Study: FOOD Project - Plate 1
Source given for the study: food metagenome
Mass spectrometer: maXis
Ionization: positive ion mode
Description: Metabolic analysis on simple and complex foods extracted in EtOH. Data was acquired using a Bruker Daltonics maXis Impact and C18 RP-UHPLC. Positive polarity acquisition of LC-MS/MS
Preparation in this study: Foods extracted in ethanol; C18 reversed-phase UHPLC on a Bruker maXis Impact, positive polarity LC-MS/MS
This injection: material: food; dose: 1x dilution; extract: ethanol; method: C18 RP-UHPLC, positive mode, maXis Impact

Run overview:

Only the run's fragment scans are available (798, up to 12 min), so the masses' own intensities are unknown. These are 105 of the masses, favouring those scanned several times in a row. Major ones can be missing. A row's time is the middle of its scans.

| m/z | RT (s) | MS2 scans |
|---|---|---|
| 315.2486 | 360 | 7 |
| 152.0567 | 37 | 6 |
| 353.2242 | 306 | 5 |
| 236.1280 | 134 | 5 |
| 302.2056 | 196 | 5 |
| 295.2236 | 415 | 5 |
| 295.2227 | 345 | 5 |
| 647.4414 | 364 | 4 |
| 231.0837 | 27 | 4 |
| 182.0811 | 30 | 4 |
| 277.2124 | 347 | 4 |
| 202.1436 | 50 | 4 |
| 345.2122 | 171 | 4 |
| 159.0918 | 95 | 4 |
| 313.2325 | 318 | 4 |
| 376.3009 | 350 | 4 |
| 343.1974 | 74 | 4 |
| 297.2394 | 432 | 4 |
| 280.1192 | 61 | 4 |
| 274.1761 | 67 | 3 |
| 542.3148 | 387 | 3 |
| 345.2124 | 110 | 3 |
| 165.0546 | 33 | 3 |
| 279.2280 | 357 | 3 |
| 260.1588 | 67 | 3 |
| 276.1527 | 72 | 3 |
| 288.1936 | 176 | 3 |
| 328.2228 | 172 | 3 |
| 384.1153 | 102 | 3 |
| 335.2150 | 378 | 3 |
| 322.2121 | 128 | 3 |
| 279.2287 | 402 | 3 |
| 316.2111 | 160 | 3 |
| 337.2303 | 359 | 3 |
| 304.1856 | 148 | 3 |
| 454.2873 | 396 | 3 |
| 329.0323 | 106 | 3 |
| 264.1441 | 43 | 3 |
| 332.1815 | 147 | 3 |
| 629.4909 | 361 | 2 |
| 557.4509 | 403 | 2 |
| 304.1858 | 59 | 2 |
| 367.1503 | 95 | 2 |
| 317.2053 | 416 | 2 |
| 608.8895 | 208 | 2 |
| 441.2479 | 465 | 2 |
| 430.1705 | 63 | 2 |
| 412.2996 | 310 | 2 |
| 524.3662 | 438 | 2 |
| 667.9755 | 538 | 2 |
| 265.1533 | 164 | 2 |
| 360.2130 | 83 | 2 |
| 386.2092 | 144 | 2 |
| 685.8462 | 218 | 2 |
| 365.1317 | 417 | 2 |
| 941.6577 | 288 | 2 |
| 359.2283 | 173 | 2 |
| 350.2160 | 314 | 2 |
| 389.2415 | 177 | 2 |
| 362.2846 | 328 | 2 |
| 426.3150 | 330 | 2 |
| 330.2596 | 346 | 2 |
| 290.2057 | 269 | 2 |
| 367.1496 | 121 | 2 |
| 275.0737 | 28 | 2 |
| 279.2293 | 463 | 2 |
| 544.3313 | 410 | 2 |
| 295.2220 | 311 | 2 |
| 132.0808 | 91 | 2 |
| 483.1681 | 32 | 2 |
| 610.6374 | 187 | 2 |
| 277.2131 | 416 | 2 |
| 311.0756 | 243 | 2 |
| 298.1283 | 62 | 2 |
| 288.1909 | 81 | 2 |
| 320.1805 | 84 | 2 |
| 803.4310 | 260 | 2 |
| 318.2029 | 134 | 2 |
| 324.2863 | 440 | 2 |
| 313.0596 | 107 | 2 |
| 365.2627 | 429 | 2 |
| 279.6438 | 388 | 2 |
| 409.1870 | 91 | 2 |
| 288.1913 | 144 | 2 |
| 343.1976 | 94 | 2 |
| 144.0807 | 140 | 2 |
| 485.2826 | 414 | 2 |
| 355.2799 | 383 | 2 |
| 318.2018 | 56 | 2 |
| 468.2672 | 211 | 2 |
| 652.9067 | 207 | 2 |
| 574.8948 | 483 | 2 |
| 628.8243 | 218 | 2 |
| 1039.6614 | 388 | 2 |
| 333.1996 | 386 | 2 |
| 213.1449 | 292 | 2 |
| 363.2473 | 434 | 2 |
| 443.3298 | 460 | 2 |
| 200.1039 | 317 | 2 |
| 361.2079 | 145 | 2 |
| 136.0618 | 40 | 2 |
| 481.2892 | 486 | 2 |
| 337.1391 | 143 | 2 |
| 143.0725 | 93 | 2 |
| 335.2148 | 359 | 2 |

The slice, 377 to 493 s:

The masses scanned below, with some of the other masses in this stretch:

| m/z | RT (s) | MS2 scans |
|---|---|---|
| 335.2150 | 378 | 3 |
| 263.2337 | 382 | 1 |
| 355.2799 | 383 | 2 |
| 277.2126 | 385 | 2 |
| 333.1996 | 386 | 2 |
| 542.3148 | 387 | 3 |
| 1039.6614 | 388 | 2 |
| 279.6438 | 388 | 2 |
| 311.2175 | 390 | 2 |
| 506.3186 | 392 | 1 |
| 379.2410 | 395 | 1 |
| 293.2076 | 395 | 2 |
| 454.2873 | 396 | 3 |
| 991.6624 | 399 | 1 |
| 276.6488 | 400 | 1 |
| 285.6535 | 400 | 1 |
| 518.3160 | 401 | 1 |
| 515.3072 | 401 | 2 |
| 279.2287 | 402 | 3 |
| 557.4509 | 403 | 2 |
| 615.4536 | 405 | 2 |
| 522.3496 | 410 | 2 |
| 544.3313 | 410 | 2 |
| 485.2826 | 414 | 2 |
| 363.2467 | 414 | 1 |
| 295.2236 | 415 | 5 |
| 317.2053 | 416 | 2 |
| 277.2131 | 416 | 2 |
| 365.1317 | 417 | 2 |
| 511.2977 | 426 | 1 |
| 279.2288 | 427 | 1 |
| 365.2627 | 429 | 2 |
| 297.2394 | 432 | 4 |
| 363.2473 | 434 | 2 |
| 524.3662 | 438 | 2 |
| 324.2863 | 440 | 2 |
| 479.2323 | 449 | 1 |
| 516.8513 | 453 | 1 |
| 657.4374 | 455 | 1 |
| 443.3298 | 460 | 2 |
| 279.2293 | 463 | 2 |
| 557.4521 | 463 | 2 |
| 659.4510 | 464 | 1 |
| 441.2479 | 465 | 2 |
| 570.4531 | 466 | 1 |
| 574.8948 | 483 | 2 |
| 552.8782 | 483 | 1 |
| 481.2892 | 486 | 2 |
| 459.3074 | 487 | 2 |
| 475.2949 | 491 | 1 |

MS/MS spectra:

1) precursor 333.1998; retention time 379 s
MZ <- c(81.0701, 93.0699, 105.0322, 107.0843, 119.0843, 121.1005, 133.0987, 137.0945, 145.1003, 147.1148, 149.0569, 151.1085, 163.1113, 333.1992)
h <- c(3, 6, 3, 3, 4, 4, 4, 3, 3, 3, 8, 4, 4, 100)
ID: Fragments with one fitting formula: 93.0699 C7H9+, 81.0701 C6H9+.

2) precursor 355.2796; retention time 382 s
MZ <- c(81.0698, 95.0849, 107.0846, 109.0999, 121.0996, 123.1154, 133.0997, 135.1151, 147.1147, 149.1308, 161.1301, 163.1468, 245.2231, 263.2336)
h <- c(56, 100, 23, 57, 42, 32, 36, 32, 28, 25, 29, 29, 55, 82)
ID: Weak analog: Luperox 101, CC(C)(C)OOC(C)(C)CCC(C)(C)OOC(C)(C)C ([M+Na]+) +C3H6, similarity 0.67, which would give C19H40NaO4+. Fragments with one fitting formula: 81.0698 C6H9+.

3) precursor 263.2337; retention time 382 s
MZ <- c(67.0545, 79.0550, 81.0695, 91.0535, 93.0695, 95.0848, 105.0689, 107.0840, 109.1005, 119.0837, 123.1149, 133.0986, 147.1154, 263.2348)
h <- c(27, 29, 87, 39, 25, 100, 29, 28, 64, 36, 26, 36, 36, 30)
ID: Tentative formulas, best first: C16H32NaO+, score 0.09.

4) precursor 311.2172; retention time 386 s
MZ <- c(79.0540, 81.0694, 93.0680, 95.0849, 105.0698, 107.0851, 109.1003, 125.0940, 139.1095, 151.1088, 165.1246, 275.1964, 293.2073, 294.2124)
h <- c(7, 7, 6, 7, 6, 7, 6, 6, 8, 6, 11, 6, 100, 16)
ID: Tentative formulas, best first: C13H31N2O6+, score 0.16. Losses from the precursor: H2O to 293.2073. Fragments with one fitting formula: 107.0851 C8H11+, 105.0698 C8H9+, 81.0694 C6H9+, 79.0540 C6H7+.

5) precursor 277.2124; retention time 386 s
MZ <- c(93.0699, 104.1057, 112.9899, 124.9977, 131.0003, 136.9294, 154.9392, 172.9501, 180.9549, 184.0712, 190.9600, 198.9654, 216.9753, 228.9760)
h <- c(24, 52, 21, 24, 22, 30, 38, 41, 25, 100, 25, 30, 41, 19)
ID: No annotation.

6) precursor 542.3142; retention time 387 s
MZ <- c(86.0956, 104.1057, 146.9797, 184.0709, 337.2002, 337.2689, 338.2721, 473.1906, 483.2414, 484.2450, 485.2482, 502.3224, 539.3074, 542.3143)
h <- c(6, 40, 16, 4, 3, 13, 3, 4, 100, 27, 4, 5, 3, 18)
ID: Losses from the precursor: C3H9N to 483.2414. Fragments with one fitting formula: 86.0956 C5H12N+.

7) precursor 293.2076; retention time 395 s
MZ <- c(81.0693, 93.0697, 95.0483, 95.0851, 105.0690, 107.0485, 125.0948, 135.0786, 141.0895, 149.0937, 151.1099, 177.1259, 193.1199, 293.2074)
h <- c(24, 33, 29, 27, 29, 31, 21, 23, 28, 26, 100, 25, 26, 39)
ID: Fragments with one fitting formula: 95.0851 C7H11+, 93.0697 C7H9+.

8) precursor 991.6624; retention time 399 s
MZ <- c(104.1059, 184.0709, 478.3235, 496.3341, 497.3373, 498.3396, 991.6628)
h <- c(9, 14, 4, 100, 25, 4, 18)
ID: Ion formula C48H101N2O14P2+; adduct and structure open. Class: Glycerophospholipids.
Peak formulas, by exact mass: m/z 104.1059 C5H14NO+; m/z 991.6628 C48H101N2O14P2+ (precursor)

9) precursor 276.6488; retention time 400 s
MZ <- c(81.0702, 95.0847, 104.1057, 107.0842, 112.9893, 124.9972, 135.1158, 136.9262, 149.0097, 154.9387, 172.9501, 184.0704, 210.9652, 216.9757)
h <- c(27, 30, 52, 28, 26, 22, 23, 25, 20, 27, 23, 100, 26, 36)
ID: Unassigned.

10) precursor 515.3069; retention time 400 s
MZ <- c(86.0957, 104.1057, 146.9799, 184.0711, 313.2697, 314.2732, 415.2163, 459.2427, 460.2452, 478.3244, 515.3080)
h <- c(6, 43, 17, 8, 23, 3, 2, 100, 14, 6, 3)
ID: Losses from the precursor: C4H8 to 459.2427. Fragments with one fitting formula: 86.0957 C5H12N+.

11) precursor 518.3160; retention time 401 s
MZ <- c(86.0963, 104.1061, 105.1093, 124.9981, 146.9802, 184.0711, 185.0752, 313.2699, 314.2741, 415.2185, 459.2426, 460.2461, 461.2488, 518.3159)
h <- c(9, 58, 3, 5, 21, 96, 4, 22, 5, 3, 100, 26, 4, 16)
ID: Losses from the precursor: C3H9N to 459.2426. Fragments with one fitting formula: 104.1061 C5H14NO+, 86.0963 C5H12N+. Possible markers: 104.1061 (choline).

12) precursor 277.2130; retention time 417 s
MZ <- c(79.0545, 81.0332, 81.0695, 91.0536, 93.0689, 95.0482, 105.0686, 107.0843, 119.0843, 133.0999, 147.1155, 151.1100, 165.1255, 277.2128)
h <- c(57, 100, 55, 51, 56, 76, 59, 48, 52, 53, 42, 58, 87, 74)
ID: Tentative formulas, best first: C16H30NaO2+, score 0.11. Fragments with one fitting formula: 81.0695 C6H9+.

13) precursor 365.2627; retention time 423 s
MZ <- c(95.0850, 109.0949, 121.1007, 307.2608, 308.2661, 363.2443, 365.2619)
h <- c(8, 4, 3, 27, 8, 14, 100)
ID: Fragments with one fitting formula: 121.1007 C9H13+, 95.0850 C7H11+.

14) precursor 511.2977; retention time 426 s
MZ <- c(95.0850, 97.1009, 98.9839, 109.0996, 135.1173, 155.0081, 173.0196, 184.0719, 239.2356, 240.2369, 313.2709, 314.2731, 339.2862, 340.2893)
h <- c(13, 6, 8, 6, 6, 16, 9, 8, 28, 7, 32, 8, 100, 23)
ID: Fragments with one fitting formula: 135.1173 C10H15+, 97.1009 C7H13+, 95.0850 C7H11+.

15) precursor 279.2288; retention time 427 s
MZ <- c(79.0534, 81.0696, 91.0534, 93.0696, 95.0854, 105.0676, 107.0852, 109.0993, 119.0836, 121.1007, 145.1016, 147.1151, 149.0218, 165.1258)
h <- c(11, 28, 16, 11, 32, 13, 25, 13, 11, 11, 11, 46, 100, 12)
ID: Not annotated.

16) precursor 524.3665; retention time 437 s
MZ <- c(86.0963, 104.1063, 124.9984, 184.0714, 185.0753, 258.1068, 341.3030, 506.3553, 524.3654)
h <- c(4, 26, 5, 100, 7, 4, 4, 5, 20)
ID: LPC 18:0, C26H54NO7P, [M+H]+ (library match). The spectrum gives chain length, not branching or attachment site. Belongs to lysophosphatidylcholine.
Peak formulas, by exact mass: m/z 86.0963 C5H12N+; m/z 104.1063 C5H14NO+; m/z 341.3030 C21H41O3+; m/z 524.3654 C26H55NO7P+ (precursor)

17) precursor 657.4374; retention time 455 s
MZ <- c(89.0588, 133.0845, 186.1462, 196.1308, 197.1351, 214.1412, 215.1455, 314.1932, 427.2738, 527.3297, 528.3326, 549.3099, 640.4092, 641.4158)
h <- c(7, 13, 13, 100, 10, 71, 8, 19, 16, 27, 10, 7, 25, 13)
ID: Likely formula C33H57N3O9 ([M+NH4]+, ion C33H61N4O9+). Class: Peptidomimetics.
Peak formulas, by exact mass: m/z 196.1308 C9H16N4O+•; m/z 314.1932 C11H28N3O7+; m/z 427.2738 C17H39N4O8+; m/z 527.3297 C27H47N2O8+; m/z 641.4158 C32H57N4O9+ (loss of CH4)

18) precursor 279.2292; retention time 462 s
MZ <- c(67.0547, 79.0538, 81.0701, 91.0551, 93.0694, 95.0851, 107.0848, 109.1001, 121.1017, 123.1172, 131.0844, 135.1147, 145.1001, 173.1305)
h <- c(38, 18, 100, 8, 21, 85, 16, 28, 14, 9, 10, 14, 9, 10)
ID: Ion formula C18H31O2+; adduct and structure open. Class: Fatty Acyls.
Peak formulas, by exact mass: m/z 67.0547 C5H7+; m/z 79.0538 C6H7+; m/z 81.0701 C6H9+; m/z 91.0551 C7H7+; m/z 93.0694 C7H9+; m/z 95.0851 C7H11+; m/z 107.0848 C8H11+; m/z 109.1001 C8H13+; m/z 121.1017 C9H13+; m/z 123.1172 C9H15+; m/z 131.0844 C10H11+; m/z 145.1001 C11H13+

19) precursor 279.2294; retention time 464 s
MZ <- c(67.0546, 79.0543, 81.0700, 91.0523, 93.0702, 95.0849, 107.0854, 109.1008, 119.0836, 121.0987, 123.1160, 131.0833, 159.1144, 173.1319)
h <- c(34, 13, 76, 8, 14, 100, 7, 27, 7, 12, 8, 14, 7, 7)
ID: Ion formula C18H31O2+; adduct and structure open. Class: Fatty Acyls.
Peak formulas, by exact mass: m/z 67.0546 C5H7+; m/z 79.0543 C6H7+; m/z 81.0700 C6H9+; m/z 93.0702 C7H9+; m/z 95.0849 C7H11+; m/z 107.0854 C8H11+; m/z 109.1008 C8H13+; m/z 123.1160 C9H15+

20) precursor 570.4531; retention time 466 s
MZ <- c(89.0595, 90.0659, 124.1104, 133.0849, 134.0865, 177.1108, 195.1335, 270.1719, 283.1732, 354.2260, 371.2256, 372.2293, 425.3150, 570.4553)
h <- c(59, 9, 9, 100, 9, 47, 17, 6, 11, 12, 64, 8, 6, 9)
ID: Likely formula C29H60O9 ([M+NH4]+, ion C29H64NO9+). Class: Organooxygen compounds.
Possible structures for C29H60O9 [M+NH4]+ (probability): 0.26 CCCCCCCCCCCC(C)OCCOCCOCCOCCOCCOCCOCCOCCO; 0.14 CCCCCCCCCCCCCOCCOCCOCCOCCOCCOCCOCCOCCO; 0.04 CCCCCCCCCCC(CC)OCCOCCOCCOCCOCCOCCOCCOCCO (in silico); 0.03 CCCCCCC(CCCCCC)OCCOCCOCCOCCOCCOCCOCCOCCO (in silico); 0.53 none of these
Peak formulas, by exact mass: m/z 89.0595 C4H9O2+; m/z 133.0849 C6H13O3+; m/z 177.1108 C8H17O4+; m/z 270.1719 C14H24NO4+; m/z 283.1732 C12H27O7+; m/z 371.2256 C16H35O9+; m/z 570.4553 C29H64NO9+ (precursor)

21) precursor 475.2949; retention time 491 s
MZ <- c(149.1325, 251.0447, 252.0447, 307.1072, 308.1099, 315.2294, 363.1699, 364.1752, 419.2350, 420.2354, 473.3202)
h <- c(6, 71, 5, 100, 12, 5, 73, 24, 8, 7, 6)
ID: Likely formula C28H43O4P ([M+H]+, ion C28H44O4P+). Class: Organic phosphoric acids and derivatives.
Peak formulas, by exact mass: m/z 149.1325 C11H17+; m/z 307.1072 C16H20O4P+; m/z 363.1699 C20H28O4P+; m/z 419.2350 C24H36O4P+ (loss of C4H8)

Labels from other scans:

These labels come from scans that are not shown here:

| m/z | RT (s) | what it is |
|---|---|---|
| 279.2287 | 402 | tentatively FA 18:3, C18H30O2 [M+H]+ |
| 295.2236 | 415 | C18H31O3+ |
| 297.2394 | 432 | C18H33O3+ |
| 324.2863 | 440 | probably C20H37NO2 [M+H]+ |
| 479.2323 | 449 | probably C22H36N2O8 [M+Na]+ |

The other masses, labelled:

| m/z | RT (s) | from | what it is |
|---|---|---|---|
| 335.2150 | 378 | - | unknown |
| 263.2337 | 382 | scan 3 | unknown |
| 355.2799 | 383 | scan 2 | unknown |
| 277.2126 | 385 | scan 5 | unknown |
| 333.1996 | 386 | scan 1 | unknown |
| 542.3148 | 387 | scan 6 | unknown |
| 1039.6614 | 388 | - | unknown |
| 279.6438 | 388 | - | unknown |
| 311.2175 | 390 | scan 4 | unknown |
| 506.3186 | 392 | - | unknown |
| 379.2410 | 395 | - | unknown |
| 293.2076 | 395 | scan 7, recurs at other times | unknown (perhaps background, or a peak's tail) |
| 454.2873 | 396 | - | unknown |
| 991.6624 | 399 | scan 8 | C48H101N2O14P2+ |
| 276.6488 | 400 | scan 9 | unknown |
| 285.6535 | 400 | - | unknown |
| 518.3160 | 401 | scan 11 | unknown |
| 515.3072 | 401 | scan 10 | unknown |
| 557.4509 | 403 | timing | probably [2M+H]+ of the molecule that gives 279.2287 (tentatively FA 18:3) |
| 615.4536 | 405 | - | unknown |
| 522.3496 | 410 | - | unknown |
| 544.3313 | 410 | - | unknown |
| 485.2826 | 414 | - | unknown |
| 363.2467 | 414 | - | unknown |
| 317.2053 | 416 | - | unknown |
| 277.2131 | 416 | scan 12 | unknown |
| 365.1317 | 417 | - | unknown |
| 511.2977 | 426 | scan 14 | unknown |
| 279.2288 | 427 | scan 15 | unknown |
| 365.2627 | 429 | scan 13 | unknown |
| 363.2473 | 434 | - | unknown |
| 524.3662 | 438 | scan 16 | putatively LPC 18:0, C26H54NO7P [M+H]+ |
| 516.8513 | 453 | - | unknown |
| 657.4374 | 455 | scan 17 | probably C33H57N3O9 [M+NH4]+ |
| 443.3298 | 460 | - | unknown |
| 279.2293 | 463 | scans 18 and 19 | C18H31O2+ |
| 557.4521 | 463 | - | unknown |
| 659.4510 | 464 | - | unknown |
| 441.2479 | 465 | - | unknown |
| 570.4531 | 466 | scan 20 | probably C29H60O9 [M+NH4]+ |
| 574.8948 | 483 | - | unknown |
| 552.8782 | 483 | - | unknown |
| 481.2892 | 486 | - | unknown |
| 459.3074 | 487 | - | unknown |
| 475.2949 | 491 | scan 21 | probably C28H43O4P [M+H]+ |

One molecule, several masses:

- At 402 s, 2 masses probably come from one molecule, tentatively FA 18:3 (C18H30O2): 279.2287 [M+H]+ and 557.4509 [2M+H]+.